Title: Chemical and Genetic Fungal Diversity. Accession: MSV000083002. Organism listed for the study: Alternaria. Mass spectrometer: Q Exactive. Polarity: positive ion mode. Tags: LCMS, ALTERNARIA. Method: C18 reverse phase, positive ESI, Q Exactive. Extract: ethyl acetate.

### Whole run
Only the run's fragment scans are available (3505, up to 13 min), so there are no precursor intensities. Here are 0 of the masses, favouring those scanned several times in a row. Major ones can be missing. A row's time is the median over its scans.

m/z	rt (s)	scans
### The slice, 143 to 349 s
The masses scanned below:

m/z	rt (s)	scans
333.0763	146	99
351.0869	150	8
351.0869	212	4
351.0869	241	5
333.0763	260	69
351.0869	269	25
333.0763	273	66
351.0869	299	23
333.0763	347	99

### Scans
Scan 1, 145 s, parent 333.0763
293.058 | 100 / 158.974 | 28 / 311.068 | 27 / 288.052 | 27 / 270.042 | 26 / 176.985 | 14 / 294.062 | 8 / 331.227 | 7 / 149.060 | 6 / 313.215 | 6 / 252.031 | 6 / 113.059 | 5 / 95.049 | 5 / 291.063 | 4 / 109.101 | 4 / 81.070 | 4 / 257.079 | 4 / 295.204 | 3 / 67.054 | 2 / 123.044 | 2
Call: Ion formula probably C20H13O5+. The call may need more than this one scan. Much of the strong signal is not assigned to this ion.

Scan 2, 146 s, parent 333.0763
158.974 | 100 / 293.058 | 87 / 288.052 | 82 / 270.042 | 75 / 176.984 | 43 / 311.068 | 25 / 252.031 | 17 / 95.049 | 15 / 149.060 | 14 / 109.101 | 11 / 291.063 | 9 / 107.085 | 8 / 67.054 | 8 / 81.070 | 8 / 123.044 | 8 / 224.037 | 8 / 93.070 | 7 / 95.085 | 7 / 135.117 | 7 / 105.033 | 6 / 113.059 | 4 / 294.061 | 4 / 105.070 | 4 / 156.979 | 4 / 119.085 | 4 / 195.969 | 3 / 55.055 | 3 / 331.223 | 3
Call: Ion formula probably C20H13O5+. The call may need more than this one scan. Much of the strong signal is not assigned to this ion.

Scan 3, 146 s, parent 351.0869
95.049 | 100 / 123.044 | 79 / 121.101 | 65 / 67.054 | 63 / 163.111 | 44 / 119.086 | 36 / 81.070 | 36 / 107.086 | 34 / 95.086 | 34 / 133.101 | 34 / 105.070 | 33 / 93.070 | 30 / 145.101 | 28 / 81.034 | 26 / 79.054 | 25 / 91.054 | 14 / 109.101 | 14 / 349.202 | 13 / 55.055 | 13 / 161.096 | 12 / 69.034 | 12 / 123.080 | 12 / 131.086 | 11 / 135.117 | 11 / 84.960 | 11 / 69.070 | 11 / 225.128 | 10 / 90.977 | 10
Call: Ion formula probably C20H15O6+. This scan alone may not settle the call.

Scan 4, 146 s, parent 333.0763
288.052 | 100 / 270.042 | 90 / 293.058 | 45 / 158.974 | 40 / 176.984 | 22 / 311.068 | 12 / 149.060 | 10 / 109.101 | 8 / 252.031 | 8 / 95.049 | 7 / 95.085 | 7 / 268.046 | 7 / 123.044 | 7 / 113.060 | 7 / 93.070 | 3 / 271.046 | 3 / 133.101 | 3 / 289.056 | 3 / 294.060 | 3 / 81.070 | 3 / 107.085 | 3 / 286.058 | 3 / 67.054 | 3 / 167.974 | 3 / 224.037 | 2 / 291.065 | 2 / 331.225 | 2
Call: Ion formula probably C20H13O5+. The call may need more than this one scan. Much of the strong signal is not assigned to this ion.

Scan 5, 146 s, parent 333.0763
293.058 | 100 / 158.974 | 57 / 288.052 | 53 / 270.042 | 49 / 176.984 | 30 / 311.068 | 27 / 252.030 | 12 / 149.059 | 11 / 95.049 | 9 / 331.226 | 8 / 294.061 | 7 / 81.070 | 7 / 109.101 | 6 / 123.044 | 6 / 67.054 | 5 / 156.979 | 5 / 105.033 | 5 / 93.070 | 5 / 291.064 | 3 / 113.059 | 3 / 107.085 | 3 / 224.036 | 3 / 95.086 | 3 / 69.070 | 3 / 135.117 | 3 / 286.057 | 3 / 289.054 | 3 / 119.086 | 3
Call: Ion formula probably C20H13O5+. The call may need more than this one scan. Much of the strong signal is not assigned to this ion.

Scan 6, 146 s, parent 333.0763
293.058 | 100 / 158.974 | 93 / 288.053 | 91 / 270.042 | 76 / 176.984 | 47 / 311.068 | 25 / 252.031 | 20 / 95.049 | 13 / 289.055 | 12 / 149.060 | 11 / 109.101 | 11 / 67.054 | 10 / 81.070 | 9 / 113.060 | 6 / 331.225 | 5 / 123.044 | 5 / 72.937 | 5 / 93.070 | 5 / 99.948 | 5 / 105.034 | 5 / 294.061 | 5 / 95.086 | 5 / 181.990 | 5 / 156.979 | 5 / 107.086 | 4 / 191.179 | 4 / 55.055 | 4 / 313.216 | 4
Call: Ion formula probably C20H13O5+. The call may need more than this one scan. Much of the strong signal is not assigned to this ion.

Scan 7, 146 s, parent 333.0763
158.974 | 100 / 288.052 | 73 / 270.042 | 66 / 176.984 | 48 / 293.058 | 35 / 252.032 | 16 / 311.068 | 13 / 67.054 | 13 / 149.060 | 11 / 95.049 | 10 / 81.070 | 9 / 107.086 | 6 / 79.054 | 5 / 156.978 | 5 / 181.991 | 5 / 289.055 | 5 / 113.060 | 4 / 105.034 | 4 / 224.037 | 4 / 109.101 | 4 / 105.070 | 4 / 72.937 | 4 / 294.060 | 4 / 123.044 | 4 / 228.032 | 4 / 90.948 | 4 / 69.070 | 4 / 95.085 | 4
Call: Ion formula probably C20H13O5+. The call may need more than this one scan. Much of the strong signal is not assigned to this ion.

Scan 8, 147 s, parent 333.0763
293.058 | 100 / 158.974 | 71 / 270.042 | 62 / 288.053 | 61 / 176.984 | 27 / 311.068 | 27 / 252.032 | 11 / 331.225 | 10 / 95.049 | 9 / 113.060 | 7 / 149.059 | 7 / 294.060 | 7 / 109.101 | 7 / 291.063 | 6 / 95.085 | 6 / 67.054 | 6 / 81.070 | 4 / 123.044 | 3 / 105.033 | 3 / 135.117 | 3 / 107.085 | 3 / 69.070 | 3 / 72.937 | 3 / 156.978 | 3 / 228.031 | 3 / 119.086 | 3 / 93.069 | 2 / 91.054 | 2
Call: Ion formula probably C20H13O5+. The call may need more than this one scan. Much of the strong signal is not assigned to this ion.

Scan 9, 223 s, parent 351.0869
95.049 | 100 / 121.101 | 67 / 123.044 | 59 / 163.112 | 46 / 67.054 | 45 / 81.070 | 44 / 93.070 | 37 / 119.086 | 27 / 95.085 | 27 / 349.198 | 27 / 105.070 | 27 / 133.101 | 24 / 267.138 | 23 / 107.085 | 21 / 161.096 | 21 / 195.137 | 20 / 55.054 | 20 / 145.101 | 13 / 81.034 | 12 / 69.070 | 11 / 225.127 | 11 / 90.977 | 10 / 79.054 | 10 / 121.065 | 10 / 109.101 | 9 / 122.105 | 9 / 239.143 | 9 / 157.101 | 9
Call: Ion formula C20H15O6+; adduct and structure open. This scan alone may not settle the call.

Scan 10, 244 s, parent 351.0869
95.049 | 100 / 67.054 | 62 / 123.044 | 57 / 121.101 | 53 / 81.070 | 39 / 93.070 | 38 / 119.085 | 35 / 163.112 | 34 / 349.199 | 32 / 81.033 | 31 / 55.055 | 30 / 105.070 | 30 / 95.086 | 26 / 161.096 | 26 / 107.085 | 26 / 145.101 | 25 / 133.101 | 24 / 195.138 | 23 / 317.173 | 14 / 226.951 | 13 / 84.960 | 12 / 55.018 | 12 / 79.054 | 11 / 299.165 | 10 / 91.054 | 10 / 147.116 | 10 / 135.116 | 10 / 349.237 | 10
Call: Ion formula probably C20H15O6+. This scan alone may not settle the call.

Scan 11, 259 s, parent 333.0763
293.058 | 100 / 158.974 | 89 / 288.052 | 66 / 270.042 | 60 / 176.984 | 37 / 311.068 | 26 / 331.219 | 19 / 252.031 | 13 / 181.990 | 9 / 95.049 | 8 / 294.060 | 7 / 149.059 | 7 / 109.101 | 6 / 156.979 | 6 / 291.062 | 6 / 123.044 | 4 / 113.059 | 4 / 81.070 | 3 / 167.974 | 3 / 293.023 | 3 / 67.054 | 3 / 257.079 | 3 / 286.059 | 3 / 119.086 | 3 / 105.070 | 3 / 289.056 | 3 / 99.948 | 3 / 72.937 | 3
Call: Ion formula C20H13O5+; adduct and structure open. This scan alone may not settle the call. Much of the strong signal is not assigned to this ion.

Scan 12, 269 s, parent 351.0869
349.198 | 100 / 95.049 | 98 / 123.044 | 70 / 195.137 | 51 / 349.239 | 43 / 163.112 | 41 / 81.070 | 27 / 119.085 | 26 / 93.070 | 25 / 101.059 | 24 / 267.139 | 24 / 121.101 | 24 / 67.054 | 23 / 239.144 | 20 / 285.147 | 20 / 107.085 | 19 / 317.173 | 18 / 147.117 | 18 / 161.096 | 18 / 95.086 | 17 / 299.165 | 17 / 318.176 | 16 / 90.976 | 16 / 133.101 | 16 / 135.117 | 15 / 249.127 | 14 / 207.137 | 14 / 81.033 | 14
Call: Ion formula C20H15O6+; adduct and structure open. This scan alone may not settle the call.

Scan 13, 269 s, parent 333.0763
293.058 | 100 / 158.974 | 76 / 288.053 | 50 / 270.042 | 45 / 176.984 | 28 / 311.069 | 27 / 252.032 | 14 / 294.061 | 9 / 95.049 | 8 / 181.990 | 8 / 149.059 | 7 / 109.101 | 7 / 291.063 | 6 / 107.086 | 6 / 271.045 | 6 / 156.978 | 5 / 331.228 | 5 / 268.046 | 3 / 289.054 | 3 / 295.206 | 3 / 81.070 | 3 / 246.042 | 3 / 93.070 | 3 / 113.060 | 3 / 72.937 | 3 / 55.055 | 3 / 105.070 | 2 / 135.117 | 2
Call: Ion formula C20H13O5+; adduct and structure open. This scan alone may not settle the call. Much of the strong signal is not assigned to this ion.

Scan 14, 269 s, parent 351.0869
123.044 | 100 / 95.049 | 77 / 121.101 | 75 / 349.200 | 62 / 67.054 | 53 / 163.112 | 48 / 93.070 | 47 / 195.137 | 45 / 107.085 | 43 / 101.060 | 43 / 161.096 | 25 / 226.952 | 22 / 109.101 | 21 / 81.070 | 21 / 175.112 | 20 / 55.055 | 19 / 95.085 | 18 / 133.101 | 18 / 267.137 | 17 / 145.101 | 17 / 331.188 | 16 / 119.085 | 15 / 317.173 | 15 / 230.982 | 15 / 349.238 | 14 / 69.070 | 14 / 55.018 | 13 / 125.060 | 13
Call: Ion formula probably C20H15O6+. This scan alone may not settle the call.

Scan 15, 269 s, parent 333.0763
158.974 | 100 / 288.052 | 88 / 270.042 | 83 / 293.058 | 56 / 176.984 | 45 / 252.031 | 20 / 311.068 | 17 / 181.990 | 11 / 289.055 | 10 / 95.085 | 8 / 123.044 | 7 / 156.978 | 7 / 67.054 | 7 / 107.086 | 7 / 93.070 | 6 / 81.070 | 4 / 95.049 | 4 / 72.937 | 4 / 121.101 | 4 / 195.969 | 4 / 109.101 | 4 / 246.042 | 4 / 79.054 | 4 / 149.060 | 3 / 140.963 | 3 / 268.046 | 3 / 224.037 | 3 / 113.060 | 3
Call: Ion formula C20H13O5+; adduct and structure open. This scan alone may not settle the call. Much of the strong signal is not assigned to this ion.

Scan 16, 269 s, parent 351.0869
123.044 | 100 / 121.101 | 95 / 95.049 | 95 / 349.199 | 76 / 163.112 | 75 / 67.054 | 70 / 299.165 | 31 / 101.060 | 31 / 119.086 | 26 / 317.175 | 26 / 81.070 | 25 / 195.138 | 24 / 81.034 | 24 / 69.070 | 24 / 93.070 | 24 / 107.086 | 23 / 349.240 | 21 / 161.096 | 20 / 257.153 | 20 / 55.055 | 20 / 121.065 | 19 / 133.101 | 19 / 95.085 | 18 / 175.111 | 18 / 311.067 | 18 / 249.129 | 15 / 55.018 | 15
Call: Ion formula probably C20H15O6+. This scan alone may not settle the call.

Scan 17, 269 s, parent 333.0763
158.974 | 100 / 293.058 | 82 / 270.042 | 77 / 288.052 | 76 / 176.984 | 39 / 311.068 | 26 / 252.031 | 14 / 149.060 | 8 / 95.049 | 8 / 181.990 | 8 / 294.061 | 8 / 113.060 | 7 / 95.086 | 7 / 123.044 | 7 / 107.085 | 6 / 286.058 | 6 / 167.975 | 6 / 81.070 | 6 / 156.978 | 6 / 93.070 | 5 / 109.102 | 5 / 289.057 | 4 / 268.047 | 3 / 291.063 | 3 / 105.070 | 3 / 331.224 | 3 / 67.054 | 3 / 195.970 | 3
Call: Ion formula C20H13O5+; adduct and structure open. This scan alone may not settle the call. Much of the strong signal is not assigned to this ion.

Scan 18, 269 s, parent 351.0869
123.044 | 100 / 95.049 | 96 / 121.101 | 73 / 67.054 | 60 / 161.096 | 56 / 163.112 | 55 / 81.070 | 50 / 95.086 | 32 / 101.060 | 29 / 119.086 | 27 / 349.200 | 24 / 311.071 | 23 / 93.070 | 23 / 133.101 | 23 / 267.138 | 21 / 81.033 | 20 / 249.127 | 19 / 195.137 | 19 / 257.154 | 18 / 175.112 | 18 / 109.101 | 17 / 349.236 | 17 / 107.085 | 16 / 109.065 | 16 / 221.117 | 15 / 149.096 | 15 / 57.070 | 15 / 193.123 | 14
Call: Ion formula probably C20H15O6+. This scan alone may not settle the call.

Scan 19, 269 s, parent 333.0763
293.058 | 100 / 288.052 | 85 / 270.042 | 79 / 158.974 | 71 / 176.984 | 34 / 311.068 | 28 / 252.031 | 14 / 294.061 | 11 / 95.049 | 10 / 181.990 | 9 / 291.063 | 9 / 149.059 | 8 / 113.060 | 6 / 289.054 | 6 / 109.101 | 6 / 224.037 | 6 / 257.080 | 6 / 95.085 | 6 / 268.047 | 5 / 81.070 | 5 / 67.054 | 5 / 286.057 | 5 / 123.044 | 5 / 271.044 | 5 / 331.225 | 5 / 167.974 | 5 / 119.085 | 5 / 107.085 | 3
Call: Ion formula C20H13O5+; adduct and structure open. This scan alone may not settle the call. Much of the strong signal is not assigned to this ion.

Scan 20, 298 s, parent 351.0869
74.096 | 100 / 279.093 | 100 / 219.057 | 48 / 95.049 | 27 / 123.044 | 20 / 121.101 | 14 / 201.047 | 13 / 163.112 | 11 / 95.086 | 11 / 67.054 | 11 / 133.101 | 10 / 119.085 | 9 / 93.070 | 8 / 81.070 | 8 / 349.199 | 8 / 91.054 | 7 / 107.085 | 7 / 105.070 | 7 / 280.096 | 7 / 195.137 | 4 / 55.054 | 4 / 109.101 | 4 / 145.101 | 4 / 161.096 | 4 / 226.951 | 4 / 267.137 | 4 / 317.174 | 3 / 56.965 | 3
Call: Ion formula probably C20H15O6+. This scan alone may not settle the call. Much of the strong signal is not assigned to this ion.

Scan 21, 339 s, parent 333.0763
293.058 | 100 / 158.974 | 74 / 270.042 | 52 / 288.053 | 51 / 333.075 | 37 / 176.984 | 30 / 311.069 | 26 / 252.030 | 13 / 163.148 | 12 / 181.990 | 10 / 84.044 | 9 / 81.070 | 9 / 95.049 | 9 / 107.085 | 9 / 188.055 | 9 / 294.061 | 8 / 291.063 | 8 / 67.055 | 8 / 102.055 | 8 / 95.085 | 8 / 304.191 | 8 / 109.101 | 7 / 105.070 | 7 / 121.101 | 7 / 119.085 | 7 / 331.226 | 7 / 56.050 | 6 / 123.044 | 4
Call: Ion formula C20H13O5+; adduct and structure open. This scan alone may not settle the call. Much of the strong signal is not assigned to this ion.

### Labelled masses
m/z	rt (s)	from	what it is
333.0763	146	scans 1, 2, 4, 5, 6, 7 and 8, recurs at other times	tentatively C20H13O5+ (the spectrum may be mixed) (perhaps background, or a peak's tail)
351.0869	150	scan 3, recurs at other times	tentatively C20H15O6+ (perhaps background, or a peak's tail)
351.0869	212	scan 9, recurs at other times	probably C20H15O6+ (perhaps background, or a peak's tail)
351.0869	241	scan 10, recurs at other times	tentatively C20H15O6+ (perhaps background, or a peak's tail)
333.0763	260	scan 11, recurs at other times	probably C20H13O5+ (the spectrum may be mixed) (perhaps background, or a peak's tail)
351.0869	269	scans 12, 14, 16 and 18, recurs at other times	probably C20H15O6+ (perhaps background, or a peak's tail)
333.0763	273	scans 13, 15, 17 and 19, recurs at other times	probably C20H13O5+ (the spectrum may be mixed) (perhaps background, or a peak's tail)
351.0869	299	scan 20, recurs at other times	tentatively C20H15O6+ (the spectrum may be mixed) (perhaps background, or a peak's tail)
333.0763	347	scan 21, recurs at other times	probably C20H13O5+ (the spectrum may be mixed) (perhaps background, or a peak's tail)